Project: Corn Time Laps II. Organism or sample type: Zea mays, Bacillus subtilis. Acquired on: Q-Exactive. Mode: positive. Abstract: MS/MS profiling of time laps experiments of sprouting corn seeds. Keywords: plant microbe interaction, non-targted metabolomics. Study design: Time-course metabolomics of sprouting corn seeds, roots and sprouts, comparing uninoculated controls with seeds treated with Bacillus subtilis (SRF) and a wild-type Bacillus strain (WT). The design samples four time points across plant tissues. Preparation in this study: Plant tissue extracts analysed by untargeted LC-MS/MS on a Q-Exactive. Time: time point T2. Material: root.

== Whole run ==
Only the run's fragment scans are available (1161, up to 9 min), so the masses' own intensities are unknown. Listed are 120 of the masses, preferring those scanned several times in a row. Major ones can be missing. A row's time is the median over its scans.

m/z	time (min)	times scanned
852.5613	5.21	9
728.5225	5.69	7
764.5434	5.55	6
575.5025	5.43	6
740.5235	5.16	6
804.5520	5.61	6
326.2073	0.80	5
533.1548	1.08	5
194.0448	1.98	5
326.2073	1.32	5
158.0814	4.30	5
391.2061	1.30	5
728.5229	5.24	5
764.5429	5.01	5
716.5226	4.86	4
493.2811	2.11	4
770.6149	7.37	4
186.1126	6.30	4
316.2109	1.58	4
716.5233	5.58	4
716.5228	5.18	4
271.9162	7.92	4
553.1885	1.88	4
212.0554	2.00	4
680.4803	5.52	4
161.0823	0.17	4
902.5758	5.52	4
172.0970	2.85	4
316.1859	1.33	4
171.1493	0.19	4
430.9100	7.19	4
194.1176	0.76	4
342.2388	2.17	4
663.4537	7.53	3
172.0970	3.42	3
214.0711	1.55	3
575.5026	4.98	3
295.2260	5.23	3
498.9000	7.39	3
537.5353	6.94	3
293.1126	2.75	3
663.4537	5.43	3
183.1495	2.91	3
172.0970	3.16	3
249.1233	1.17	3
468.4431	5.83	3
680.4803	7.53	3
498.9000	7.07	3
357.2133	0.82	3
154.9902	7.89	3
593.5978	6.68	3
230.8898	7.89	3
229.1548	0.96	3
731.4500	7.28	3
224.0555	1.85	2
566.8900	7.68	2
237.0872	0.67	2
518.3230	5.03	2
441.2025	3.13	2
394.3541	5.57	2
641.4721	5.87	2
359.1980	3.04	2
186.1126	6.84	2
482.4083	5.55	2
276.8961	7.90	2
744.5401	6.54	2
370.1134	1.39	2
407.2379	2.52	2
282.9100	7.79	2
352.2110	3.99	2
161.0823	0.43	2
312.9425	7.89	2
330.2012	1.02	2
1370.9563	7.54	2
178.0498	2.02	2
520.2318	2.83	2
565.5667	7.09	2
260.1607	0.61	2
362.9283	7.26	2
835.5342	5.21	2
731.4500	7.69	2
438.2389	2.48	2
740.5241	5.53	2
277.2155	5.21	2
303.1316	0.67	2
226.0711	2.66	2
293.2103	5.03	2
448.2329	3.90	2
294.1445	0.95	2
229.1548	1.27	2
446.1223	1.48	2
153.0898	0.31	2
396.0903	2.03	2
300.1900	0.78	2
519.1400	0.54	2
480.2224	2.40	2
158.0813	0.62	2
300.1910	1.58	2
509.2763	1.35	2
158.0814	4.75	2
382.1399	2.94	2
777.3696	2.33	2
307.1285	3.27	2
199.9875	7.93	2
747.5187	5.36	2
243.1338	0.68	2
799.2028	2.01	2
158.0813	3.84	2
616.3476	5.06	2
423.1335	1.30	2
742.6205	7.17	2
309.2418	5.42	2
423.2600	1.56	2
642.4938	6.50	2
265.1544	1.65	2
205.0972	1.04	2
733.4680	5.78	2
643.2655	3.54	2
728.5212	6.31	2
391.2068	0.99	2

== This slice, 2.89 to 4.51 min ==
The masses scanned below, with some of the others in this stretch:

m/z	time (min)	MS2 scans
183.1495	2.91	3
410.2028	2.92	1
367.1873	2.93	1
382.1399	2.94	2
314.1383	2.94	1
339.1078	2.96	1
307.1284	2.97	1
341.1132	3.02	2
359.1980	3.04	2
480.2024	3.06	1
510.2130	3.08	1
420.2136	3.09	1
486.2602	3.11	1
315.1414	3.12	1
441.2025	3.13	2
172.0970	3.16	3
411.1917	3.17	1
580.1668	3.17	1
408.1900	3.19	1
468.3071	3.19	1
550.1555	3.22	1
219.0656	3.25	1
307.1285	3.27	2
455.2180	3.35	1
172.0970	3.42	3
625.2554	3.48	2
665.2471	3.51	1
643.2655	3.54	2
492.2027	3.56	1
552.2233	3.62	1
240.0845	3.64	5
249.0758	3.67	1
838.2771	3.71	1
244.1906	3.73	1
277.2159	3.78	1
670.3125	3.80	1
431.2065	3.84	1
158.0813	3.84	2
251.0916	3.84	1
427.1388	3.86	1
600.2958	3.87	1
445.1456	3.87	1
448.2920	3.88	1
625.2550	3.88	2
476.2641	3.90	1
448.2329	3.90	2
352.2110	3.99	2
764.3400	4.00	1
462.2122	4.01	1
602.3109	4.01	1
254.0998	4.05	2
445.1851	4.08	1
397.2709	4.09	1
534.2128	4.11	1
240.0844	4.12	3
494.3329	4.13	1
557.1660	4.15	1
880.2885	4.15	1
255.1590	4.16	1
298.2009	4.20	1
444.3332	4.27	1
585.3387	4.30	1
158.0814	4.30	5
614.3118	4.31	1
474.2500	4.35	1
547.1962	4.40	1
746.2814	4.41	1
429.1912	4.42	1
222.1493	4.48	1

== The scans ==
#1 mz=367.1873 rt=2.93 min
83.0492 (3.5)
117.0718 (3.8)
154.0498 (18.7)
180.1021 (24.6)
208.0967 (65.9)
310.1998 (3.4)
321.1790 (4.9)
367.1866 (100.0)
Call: Tentative composition C18H27N2O6+.
Peaks:
  83.0492 = C5H7O+
  154.0498 = C7H8NO3+
  180.1021 = C10H14NO2+ loss of C8H13NO4
  208.0967 = C11H14NO3+ loss of C7H13NO3
  367.1866 = C18H27N2O6+ (precursor)

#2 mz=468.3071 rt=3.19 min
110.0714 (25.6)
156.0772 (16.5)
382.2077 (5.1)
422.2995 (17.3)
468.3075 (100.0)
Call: The ion is C24H42N3O6+.
Peaks:
  110.0714 = C5H8N3+
  156.0772 = C6H10N3O2+
  382.2077 = C19H30N2O6+•
  422.2995 = C23H40N3O4+ loss of CH2O2
  468.3075 = C24H42N3O6+ (precursor)
Chance of each structure for C24H41N3O6 [M+H]+:
  O=C(O)CCCCCCCCCCCCCCCC(O)C(=O)NC(Cc1cnc[nH]1)C(=O)O (in silico) (10%)
  CCCCCCCCC1OOC(CCCCCCCC(=O)NC(Cc2cnc[nH]2)C(=O)O)O1 (in silico) (5%)
  something else (85%)

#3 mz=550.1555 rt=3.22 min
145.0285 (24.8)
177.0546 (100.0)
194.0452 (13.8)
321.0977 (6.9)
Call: C25H28NO13+; most likely C25H27NO13 as [M+H]+. No structure assigned.
Peaks:
  145.0285 = C9H5O2+
  177.0546 = C10H9O3+
  194.0452 = C9H8NO4+
  321.0977 = C16H17O7+

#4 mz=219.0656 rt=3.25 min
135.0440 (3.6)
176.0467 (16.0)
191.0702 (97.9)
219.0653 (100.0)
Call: C12H11O4+; most likely C12H10O4 as [M+H]+. No structure assigned.
Peaks:
  176.0467 = C10H8O3+•
  191.0702 = C11H11O3+ loss of CO
  219.0653 = C12H11O4+ (precursor)
Chance of each structure for C12H10O4 [M+H]+:
  4-hydroxy-7-methoxy-3-methylnaphthalene-1,2-dione, COc1ccc2c(c1)C(=O)C(=O)C(C)=C2O (9%)
  5-hydroxy-2-methoxy-7-methylnaphthalene-1,4-dione, COC1=CC(=O)c2c(O)cc(C)cc2C1=O (5%)
  8-Hydroxy-2-methoxy-6-methyl-1,4-naphthoquinone, COC1=CC(=O)c2cc(C)cc(O)c2C1=O (4%)
  something else (82%)

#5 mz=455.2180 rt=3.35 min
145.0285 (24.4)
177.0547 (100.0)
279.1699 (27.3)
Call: C25H31N2O6+; most likely C25H30N2O6 as [M+H]+. No structure assigned.
Peaks:
  145.0285 = C9H5O2+
  177.0547 = C10H9O3+
  279.1699 = C15H23N2O3+ loss of C10H8O3
Chance of each structure for C25H30N2O6 [M+H]+:
  COc1cc(C=CC(=O)NCCCCCNC(=O)C=Cc2ccc(O)c(OC)c2)ccc1O (in silico) (21%)
  something else (79%)

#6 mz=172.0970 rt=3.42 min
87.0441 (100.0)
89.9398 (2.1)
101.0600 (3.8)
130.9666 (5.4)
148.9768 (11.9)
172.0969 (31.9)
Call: The ion is C8H14NO3+. Possibly formed in the source.
Peaks:
  87.0441 = C4H7O2+ loss of C4H7NO
  172.0969 = C8H14NO3+ (precursor)

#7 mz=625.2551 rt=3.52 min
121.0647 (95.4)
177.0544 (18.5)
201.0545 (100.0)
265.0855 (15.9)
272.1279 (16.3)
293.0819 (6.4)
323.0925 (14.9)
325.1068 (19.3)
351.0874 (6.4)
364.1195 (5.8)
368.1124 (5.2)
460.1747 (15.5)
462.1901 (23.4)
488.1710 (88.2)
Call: C36H37N2O8+; most likely C36H36N2O8 as [M+H]+. No structure assigned.
Peaks:
  121.0647 = C8H9O+
  177.0544 = C10H9O3+
  201.0545 = C12H9O3+
  265.0855 = C17H13O3+
  272.1279 = C16H18NO3+
  293.0819 = C18H13O4+
  323.0925 = C19H15O5+
  325.1068 = C19H17O5+
  351.0874 = C20H15O6+
  364.1195 = C21H18NO5+
  368.1124 = C20H18NO6+
  460.1747 = C27H26NO6+ loss of C9H11NO2
  462.1901 = C27H28NO6+ loss of C9H9NO2
  488.1710 = C28H26NO7+ loss of C8H11NO
Chance of each structure for C36H36N2O8 [M+H]+:
  Cannabisin D, COc1cc(C2c3cc(O)c(OC)cc3C=C(C(=O)NCCc3ccc(O)cc3)C2C(=O)NCCc2ccc(O)cc2)ccc1O (10%)
  Grossamide or its isomer, COc1cc(C2Oc3c(OC)cc(C=CC(=O)NCCc4ccc(O)cc4)cc3C2C(=O)NCCc2ccc(O)cc2)ccc1O (9%)
  Heliotropamide, COc1cc(C=C2C(=O)N(CCc3ccc(O)cc3)C(c3ccc(O)c(OC)c3)C2C(=O)NCCc2ccc(O)cc2)ccc1O (5%)
  COc1cc(C=C(C(=O)NCCc2ccc(O)cc2)C(=Cc2ccc(O)c(OC)c2)C(=O)NCCc2ccc(O)cc2)ccc1O (5%)
  COc1cc(C2c3cc(O)c(OC)cc3C(=CC(=O)NCCc3ccc(O)cc3)C2C(=O)NCCc2ccc(O)cc2)ccc1O (5%)
  something else (66%)

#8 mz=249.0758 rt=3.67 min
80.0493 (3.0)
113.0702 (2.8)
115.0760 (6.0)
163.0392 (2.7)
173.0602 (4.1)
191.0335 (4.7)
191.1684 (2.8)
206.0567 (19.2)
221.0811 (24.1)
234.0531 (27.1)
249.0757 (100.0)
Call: C13H13O5+; most likely C13H12O5 as [M+H]+. No structure assigned.
Peaks:
  163.0392 = C9H7O3+ loss of C4H6O2
  173.0602 = C11H9O2+ loss of C2H4O3
  191.0335 = C10H7O4+ loss of C3H6O
  206.0567 = C11H10O4+•
  221.0811 = C12H13O4+ loss of CO
  234.0531 = C12H10O5+•
  249.0757 = C13H13O5+ (precursor)

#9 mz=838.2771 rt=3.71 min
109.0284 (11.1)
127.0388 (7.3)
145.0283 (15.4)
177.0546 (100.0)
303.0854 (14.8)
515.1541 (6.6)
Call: [M+NH4]+ of C38H44O20: Smiglaside C (Not validated), COc1cc(C=CC(=O)OCC2OC(CO)(OC3OC(COC(C)=O)C(OC(C)=O)C(O)C3OC(C)=O)C(OC(=O)C=Cc3ccc(O)c(OC)c3)C2O)ccc1O, or an isomer much like it. Class: Carboxylic acids and derivatives.
Peaks:
  109.0284 = C6H5O2+
  127.0388 = C6H7O3+
  145.0283 = C9H5O2+
  177.0546 = C10H9O3+
  303.0854 = C16H15O6+
  515.1541 = C26H27O11+
Chance of each structure for C38H44O20 [M+NH4]+:
  Smiglaside C (Not validated), COc1cc(C=CC(=O)OCC2OC(CO)(OC3OC(COC(C)=O)C(OC(C)=O)C(O)C3OC(C)=O)C(OC(=O)C=Cc3ccc(O)c(OC)c3)C2O)ccc1O (35%)
  COc1cc(C=CC(=O)OCC2OC(COC(C)=O)(OC3OC(COC(C)=O)C(O)C(O)C3O)C(OC(=O)C=Cc3ccc(O)c(OC)c3)C2OC(C)=O)ccc1O (3%)
  something else (62%)

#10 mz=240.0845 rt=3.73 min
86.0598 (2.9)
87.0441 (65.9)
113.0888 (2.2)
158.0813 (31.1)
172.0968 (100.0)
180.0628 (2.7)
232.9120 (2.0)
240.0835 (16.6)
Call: C9H15NNaO5+; most likely C9H15NO5 as [M+Na]+. No structure assigned. Class: Carboxylic acids and derivatives. Another ion of the same compound would help confirm this.
Peaks:
  87.0441 = C4H7O2+ loss of C5H8NNaO3
  158.0813 = C7H12NO3+ loss of C2H3NaO2
  172.0968 = C8H14NO3+ loss of CHNaO2
  240.0835 = C9H15NNaO5+ (precursor)

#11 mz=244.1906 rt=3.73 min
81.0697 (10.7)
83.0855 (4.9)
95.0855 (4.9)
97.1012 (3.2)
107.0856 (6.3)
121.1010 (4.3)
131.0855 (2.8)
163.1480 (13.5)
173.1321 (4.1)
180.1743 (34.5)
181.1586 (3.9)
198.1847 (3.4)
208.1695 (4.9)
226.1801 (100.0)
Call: C13H26NO3+; most likely C13H25NO3 as [M+H]+. No structure assigned. Class: Fatty Acyls.
Peaks:
  81.0697 = C6H9+ loss of C7H17NO3
  83.0855 = C6H11+ loss of C7H15NO3
  95.0855 = C7H11+ loss of C6H15NO3
  107.0856 = C8H11+
  121.1010 = C9H13+
  163.1480 = C12H19+
  173.1321 = C13H17+
  180.1743 = C12H22N+ loss of CH2O2 + H2O
  208.1695 = C13H22NO+ loss of 2 H2O
  226.1801 = C13H24NO2+ loss of H2O
Chance of each structure for C13H25NO3 [M+H]+:
  13-amino-13-oxotridecanoic acid, NC(=O)CCCCCCCCCCCC(=O)O (in silico) (21%)
  something else (79%)

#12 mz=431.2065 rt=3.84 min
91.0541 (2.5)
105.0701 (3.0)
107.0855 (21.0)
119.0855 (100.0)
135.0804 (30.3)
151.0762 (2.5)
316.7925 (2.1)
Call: The ion is C24H31O7+.
Peaks:
  107.0855 = C8H11+
  119.0855 = C9H11+
  135.0804 = C9H11O+

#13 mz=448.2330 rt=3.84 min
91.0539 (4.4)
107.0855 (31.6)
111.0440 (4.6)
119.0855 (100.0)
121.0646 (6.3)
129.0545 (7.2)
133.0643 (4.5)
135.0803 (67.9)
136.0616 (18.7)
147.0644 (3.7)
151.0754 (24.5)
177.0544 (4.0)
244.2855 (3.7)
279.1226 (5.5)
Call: C24H34NO7+; most likely C24H30O7 as [M+NH4]+. No structure assigned.
Peaks:
  91.0539 = C7H7+
  107.0855 = C8H11+
  111.0440 = C6H7O2+
  119.0855 = C9H11+
  121.0646 = C8H9O+
  129.0545 = C6H9O3+
  133.0643 = C9H9O+
  135.0803 = C9H11O+
  151.0754 = C9H11O2+
  177.0544 = C10H9O3+
  279.1226 = C15H19O5+ loss of C9H15NO2

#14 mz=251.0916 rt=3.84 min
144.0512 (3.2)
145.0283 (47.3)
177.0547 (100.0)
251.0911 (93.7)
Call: Tentative composition C13H15O5+.
Peaks:
  145.0283 = C9H5O2+ loss of C4H10O3
  177.0547 = C10H9O3+ loss of C3H6O2
  251.0911 = C13H15O5+ (precursor)
Chance of each structure:
  1-feruloyl-glycerol, COc1cc(C=CC(=O)OCC(O)CO)ccc1O as [M+H-H2O]+ (27%)
  COc1cc(C=CC(=O)OCC2CO2)ccc1O as [M+H]+ (5%)
  something else (68%)

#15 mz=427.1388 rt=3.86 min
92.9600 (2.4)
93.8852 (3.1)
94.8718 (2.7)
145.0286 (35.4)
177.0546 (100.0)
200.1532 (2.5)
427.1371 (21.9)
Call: Tentative composition C23H23O8+.
Peaks:
  145.0286 = C9H5O2+
  177.0546 = C10H9O3+
  427.1371 = C23H23O8+ (precursor)
Chance of each structure:
  Diferuloyl glycerol, COc1cc(C=CC(=O)OCC(O)COC(=O)C=Cc2ccc(O)c(OC)c2)ccc1O as [M+H-H2O]+ (23%)
  COc1cc(C=CC(=O)C(OC(C)=O)C(=O)C=Cc2ccc(O)c(OC)c2)ccc1O as [M+H]+ (4%)
  COc1cc(C=CC(=O)CC(=O)C=Cc2ccc(O)c(OCOC(C)=O)c2)ccc1O as [M+H]+ (4%)
  COC(=O)COc1cc(C=CC(=O)CC(=O)C=Cc2ccc(O)c(OC)c2)ccc1O as [M+H]+ (4%)
  1,2-diferuloyl-glycerol, COc1cc(C=CC(=O)OCC(CO)OC(=O)C=Cc2ccc(O)c(OC)c2)ccc1O as [M+H-H2O]+ (3%)
  something else (62%)

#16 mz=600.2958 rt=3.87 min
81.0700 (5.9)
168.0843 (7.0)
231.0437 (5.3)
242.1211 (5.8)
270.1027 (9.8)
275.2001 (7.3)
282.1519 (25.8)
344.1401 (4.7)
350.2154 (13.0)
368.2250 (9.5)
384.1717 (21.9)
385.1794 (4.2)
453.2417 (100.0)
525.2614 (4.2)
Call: Tentative composition C28H46N3O9S+. A better scan would help confirm this.
Peaks:
  81.0700 = C6H9+
  168.0843 = C9H14NS+
  242.1211 = C12H20NO2S+
  270.1027 = C18H12N3+
  275.2001 = C18H27O2+
  282.1519 = C15H24NO2S+
  368.2250 = C20H34NO3S+
  384.1717 = C18H28N2O5S+•
  385.1794 = C18H29N2O5S+
  453.2417 = C23H37N2O5S+ loss of C5H9NO4
  525.2614 = C26H41N2O7S+ loss of C2H5NO2

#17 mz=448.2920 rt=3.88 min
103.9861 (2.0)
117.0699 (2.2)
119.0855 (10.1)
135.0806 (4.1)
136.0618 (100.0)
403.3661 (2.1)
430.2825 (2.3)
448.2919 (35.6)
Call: Low-mass fragments fit 119.0855 C9H11+. Formula: undetermined. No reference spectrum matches.

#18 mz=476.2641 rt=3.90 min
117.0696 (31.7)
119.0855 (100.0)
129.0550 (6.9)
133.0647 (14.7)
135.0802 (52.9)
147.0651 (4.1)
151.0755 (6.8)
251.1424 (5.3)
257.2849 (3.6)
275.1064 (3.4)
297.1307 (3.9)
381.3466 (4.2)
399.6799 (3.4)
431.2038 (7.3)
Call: Low-mass fragments fit 129.0550 C6H9O3+, 119.0855 C9H11+, 117.0696 C9H9+. Formula: undetermined. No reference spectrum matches.

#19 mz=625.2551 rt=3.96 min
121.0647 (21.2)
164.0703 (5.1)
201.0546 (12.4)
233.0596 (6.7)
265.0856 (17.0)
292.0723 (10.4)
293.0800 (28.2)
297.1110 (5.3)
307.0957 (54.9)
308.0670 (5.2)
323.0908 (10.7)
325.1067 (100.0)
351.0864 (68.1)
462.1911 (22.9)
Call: [M+H]+ of C36H36N2O8; probably Grossamide or its isomer, COc1cc(C2Oc3c(OC)cc(C=CC(=O)NCCc4ccc(O)cc4)cc3C2C(=O)NCCc2ccc(O)cc2)ccc1O or a near isomer. Class: 2-arylbenzofuran flavonoids.
Peaks:
  121.0647 = C8H9O+
  164.0703 = C9H10NO2+
  201.0546 = C12H9O3+
  233.0596 = C16H9O2+
  265.0856 = C17H13O3+
  292.0723 = C18H12O4+•
  293.0800 = C18H13O4+
  297.1110 = C18H17O4+
  307.0957 = C19H15O4+
  323.0908 = C19H15O5+
  325.1067 = C19H17O5+
  351.0864 = C20H15O6+
  462.1911 = C27H28NO6+ loss of C9H9NO2
Chance of each structure for C36H36N2O8 [M+H]+:
  Grossamide or its isomer, COc1cc(C2Oc3c(OC)cc(C=CC(=O)NCCc4ccc(O)cc4)cc3C2C(=O)NCCc2ccc(O)cc2)ccc1O (36%)
  COc1cc(C=C(C(=O)NCCc2ccc(O)cc2)C(=Cc2ccc(O)c(OC)c2)C(=O)NCCc2ccc(O)cc2)ccc1O (5%)
  COc1cc(O)cc(C2Oc3c(OC)cc(C=CC(=O)NCCc4ccc(O)cc4)cc3C2C(=O)NCCc2ccc(O)cc2)c1 (3%)
  something else (56%)

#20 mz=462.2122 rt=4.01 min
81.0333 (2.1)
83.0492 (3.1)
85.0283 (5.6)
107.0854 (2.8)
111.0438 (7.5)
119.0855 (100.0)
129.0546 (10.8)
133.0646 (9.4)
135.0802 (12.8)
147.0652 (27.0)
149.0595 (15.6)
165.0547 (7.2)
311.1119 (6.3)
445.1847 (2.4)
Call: C24H32NO8+; most likely C24H28O8 as [M+NH4]+. No structure assigned.
Peaks:
  85.0283 = C4H5O2+
  111.0438 = C6H7O2+
  119.0855 = C9H11+
  129.0546 = C6H9O3+
  133.0646 = C9H9O+
  135.0802 = C9H11O+
  147.0652 = C6H11O4+
  149.0595 = C9H9O2+
  165.0547 = C9H9O3+
  311.1119 = C15H19O7+ loss of C9H13NO

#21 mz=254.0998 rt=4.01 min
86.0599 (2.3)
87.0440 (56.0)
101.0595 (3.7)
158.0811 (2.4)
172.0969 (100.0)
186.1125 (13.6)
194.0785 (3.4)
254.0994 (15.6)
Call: Tentatively 2-[acetyl(2-acetyloxyethyl)amino]ethyl acetate, CC(=O)OCCN(CCOC(C)=O)C(C)=O (C10H17NO5, [M+Na]+). Class: Carboxylic acids and derivatives.
Peaks:
  87.0440 = C4H7O2+ loss of C6H10NNaO3
  172.0969 = C8H14NO3+ loss of C2H3NaO2
  186.1125 = C9H16NO3+ loss of CHNaO2
  254.0994 = C10H17NNaO5+ (precursor)
Chance of each structure for C10H17NO5 [M+Na]+:
  2-[acetyl(2-acetyloxyethyl)amino]ethyl acetate, CC(=O)OCCN(CCOC(C)=O)C(C)=O (65%)
  something else (35%)

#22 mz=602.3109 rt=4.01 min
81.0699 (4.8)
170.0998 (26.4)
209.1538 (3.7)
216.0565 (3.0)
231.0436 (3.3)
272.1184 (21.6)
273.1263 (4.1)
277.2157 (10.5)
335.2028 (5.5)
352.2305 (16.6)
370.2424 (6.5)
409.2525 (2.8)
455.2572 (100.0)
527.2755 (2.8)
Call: Tentative composition C28H48N3O9S+. A better scan would help confirm this.
Peaks:
  81.0699 = C6H9+
  170.0998 = C9H16NS+
  272.1184 = C18H14N3+
  277.2157 = C18H29O2+
  335.2028 = C20H31O2S+
  352.2305 = C20H34NO2S+
  455.2572 = C23H39N2O5S+ loss of C5H9NO4

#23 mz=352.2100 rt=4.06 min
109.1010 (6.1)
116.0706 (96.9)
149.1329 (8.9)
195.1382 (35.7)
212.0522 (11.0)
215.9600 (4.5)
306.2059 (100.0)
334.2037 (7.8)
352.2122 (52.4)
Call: C19H30NO5+; most likely C19H29NO5 as [M+H]+. No structure assigned. Class: Carboxylic acids and derivatives.
Peaks:
  109.1010 = C8H13+
  116.0706 = C5H10NO2+
  149.1329 = C11H17+
  195.1382 = C12H19O2+ loss of C7H11NO3
  306.2059 = C18H28NO3+ loss of CH2O2
  352.2122 = C19H30NO5+ (precursor)

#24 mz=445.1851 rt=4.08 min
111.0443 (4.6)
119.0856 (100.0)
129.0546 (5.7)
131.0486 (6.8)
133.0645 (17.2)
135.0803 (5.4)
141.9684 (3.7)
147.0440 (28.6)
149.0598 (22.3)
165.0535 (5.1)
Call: Elutes with scan 20, and the two masses fit one molecule, C24H28O8, as [M+NH4]+ there and [M+H]+ here. The ion is then C24H29O8+.
Peaks:
  111.0443 = C6H7O2+
  119.0856 = C9H11+
  129.0546 = C6H9O3+
  131.0486 = C9H7O+
  133.0645 = C9H9O+
  135.0803 = C9H11O+
  147.0440 = C9H7O2+
  149.0598 = C9H9O2+

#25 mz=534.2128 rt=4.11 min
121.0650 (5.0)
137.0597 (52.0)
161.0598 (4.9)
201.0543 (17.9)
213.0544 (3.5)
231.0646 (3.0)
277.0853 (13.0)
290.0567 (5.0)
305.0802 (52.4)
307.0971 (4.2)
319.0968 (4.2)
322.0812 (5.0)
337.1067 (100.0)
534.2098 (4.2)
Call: The ion is C30H32NO8+. Class: 2-arylbenzofuran flavonoids.
Peaks:
  121.0650 = C8H9O+
  137.0597 = C8H9O2+
  161.0598 = C10H9O2+
  201.0543 = C12H9O3+
  277.0853 = C18H13O3+
  305.0802 = C19H13O4+
  307.0971 = C19H15O4+
  319.0968 = C20H15O4+
  337.1067 = C20H17O5+ loss of C10H15NO3
  534.2098 = C30H32NO8+ (precursor)

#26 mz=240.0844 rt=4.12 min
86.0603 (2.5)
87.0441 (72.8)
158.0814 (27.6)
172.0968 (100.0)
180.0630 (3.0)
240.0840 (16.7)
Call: C9H15NNaO5+; most likely C9H15NO5 as [M+Na]+. No structure assigned. Class: Carboxylic acids and derivatives. Another ion of the same compound would help confirm this.
Peaks:
  87.0441 = C4H7O2+ loss of C5H8NNaO3
  158.0814 = C7H12NO3+ loss of C2H3NaO2
  172.0968 = C8H14NO3+ loss of CHNaO2
  240.0840 = C9H15NNaO5+ (precursor)

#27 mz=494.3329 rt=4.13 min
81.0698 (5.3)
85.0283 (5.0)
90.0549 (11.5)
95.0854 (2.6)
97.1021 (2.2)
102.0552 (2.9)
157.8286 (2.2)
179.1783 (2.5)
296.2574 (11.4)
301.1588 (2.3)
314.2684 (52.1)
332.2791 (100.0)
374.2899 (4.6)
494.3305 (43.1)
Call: C24H48NO9+; most likely C24H47NO9 as [M+H]+. No structure assigned.
Peaks:
  81.0698 = C6H9+
  85.0283 = C4H5O2+
  90.0549 = C3H8NO2+
  296.2574 = C18H34NO2+ loss of C6H14O7
  314.2684 = C18H36NO3+ loss of C6H12O6
  332.2791 = C18H38NO4+ loss of C6H10O5
  374.2899 = C20H40NO5+ loss of C4H8O4
  494.3305 = C24H48NO9+ (precursor)

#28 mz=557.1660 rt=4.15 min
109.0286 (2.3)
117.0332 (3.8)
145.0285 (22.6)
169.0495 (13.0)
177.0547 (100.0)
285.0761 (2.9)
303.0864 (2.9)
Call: The ion is C28H29O12+. Class: Cinnamic acids and derivatives.
Peaks:
  145.0285 = C9H5O2+
  169.0495 = C8H9O4+
  177.0547 = C10H9O3+

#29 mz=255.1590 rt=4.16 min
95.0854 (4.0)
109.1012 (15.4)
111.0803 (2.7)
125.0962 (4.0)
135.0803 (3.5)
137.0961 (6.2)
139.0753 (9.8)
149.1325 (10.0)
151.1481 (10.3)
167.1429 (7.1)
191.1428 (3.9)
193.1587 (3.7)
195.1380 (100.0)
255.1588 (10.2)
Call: The ion is C14H23O4+.
Peaks:
  109.1012 = C8H13+ loss of C6H10O4
  137.0961 = C9H13O+ loss of C5H10O3
  139.0753 = C8H11O2+ loss of C6H12O2
  149.1325 = C11H17+ loss of C3H6O4
  151.1481 = C11H19+ loss of C3H4O4
  167.1429 = C11H19O+ loss of C3H4O3
  195.1380 = C12H19O2+ loss of C2H4O2
  255.1588 = C14H23O4+ (precursor)

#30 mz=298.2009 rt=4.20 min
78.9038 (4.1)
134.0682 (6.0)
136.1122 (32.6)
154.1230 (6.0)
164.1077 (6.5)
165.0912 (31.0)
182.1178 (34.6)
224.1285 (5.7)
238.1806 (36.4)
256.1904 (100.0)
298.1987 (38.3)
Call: Tentative composition C16H28NO4+.
Peaks:
  136.1122 = C9H14N+ loss of C7H14O4
  154.1230 = C9H16NO+ loss of C7H12O3
  164.1077 = C10H14NO+ loss of C6H14O3
  165.0912 = C10H13O2+ loss of C6H15NO2
  182.1178 = C10H16NO2+ loss of C6H12O2
  224.1285 = C12H18NO3+ loss of C4H10O
  238.1806 = C14H24NO2+ loss of C2H4O2
  256.1904 = C14H26NO3+ loss of C2H2O
  298.1987 = C16H28NO4+ (precursor)

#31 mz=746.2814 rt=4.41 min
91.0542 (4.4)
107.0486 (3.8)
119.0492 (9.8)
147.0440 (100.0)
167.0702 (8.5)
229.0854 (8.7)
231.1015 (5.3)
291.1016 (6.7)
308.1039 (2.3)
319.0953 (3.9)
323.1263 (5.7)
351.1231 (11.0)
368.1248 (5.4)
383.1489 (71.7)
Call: C40H44NO13+; most likely C40H40O13 as [M+NH4]+. No structure assigned.
Peaks:
  91.0542 = C7H7+
  119.0492 = C8H7O+
  147.0440 = C9H7O2+
  167.0702 = C9H11O3+
  229.0854 = C14H13O3+
  231.1015 = C14H15O3+
  291.1016 = C19H15O3+
  323.1263 = C20H19O4+
  351.1231 = C21H19O5+
  383.1489 = C22H23O6+

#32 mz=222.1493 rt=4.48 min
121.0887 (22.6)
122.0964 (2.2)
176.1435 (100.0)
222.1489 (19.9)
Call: The ion is C13H20NO2+. Class: Carboxylic acids and derivatives.
Peaks:
  121.0887 = C8H11N+•
  176.1435 = C12H18N+ loss of CH2O2
  222.1489 = C13H20NO2+ (precursor)

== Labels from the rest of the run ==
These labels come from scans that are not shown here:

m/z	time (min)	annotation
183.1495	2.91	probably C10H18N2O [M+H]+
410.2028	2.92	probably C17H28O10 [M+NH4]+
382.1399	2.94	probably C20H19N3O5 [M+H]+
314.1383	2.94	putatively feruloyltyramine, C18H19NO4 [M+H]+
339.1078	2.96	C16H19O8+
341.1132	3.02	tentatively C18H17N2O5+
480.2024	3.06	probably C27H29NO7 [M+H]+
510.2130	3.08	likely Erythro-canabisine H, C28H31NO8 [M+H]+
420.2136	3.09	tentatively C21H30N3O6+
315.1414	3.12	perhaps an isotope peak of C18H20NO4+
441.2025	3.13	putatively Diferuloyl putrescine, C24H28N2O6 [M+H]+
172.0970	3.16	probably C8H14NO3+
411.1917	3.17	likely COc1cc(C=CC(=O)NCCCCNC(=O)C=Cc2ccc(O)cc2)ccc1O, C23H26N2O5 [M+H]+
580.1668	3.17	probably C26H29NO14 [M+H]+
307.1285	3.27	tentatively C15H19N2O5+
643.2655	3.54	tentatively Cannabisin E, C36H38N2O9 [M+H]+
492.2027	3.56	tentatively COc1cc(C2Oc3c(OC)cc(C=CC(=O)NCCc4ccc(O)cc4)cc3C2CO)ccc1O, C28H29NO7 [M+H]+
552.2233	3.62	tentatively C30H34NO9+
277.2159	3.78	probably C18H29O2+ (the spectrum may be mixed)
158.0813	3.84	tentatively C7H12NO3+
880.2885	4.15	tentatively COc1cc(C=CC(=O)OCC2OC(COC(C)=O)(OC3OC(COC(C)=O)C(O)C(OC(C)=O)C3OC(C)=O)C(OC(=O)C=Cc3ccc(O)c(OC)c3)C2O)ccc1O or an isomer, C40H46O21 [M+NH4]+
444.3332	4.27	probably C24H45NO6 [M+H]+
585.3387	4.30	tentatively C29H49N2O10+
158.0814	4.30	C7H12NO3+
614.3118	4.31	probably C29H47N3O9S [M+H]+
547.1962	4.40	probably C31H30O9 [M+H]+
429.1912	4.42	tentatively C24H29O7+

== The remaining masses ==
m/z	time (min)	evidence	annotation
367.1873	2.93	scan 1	tentatively C18H27N2O6+
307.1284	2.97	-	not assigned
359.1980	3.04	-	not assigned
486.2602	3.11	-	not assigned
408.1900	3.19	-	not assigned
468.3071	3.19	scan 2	C24H42N3O6+
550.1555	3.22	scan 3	probably C25H27NO13 [M+H]+
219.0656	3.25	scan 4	probably C12H10O4 [M+H]+
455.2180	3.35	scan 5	probably C25H30N2O6 [M+H]+
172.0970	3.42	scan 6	probably C8H14NO3+
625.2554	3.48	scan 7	probably C36H36N2O8 [M+H]+
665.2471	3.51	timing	probably [M+Na]+ of the molecule that gives 643.2655 (tentatively Cannabisin E)
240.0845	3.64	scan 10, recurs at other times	probably C9H15NO5 [M+Na]+ (perhaps background, or a peak's tail)
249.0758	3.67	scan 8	probably C13H12O5 [M+H]+
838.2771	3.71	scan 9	Smiglaside C (Not validated) or an isomer, C38H44O20 [M+NH4]+
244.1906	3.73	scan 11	probably C13H25NO3 [M+H]+
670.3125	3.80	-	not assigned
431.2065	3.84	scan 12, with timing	probably [M+H]+ of the molecule that gives 448.2329 (C24H30O7)
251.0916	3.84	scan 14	tentatively C13H15O5+
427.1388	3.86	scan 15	tentatively C23H23O8+
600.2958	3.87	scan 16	tentatively C28H46N3O9S+
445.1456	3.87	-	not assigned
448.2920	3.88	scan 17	not assigned
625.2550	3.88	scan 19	likely Grossamide or its isomer, C36H36N2O8 [M+H]+
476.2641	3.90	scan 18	not assigned
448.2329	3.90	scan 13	probably C24H30O7 [M+NH4]+
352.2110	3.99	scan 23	probably C19H29NO5 [M+H]+
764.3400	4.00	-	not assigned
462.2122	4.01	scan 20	probably C24H28O8 [M+NH4]+
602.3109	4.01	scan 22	tentatively C28H48N3O9S+
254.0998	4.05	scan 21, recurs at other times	tentatively 2-[acetyl(2-acetyloxyethyl)amino]ethyl acetate, C10H17NO5 [M+Na]+, usually a lab contaminant (perhaps background, or a peak's tail)
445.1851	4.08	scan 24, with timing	probably [M+H]+ of the molecule that gives 462.2122 (C24H28O8)
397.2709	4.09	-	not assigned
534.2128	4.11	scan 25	C30H32NO8+
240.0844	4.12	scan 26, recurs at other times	probably C9H15NO5 [M+Na]+ (perhaps background, or a peak's tail)
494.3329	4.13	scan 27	probably C24H47NO9 [M+H]+
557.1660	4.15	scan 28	C28H29O12+
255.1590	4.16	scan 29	C14H23O4+
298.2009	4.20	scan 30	tentatively C16H28NO4+
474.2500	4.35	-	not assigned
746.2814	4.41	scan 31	probably C40H40O13 [M+NH4]+
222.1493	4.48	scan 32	C13H20NO2+

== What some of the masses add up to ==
- At 3.54 min, 2 masses probably come from one molecule, tentatively Cannabisin E (C36H38N2O9): 643.2655 [M+H]+ and 665.2471 [M+Na]+.
- At 3.90 min, 2 masses probably come from one molecule, C24H30O7: 448.2329 [M+NH4]+ and 431.2065 [M+H]+.
- At 4.01 min, 2 masses probably come from one molecule, C24H28O8: 462.2122 [M+NH4]+ and 445.1851 [M+H]+.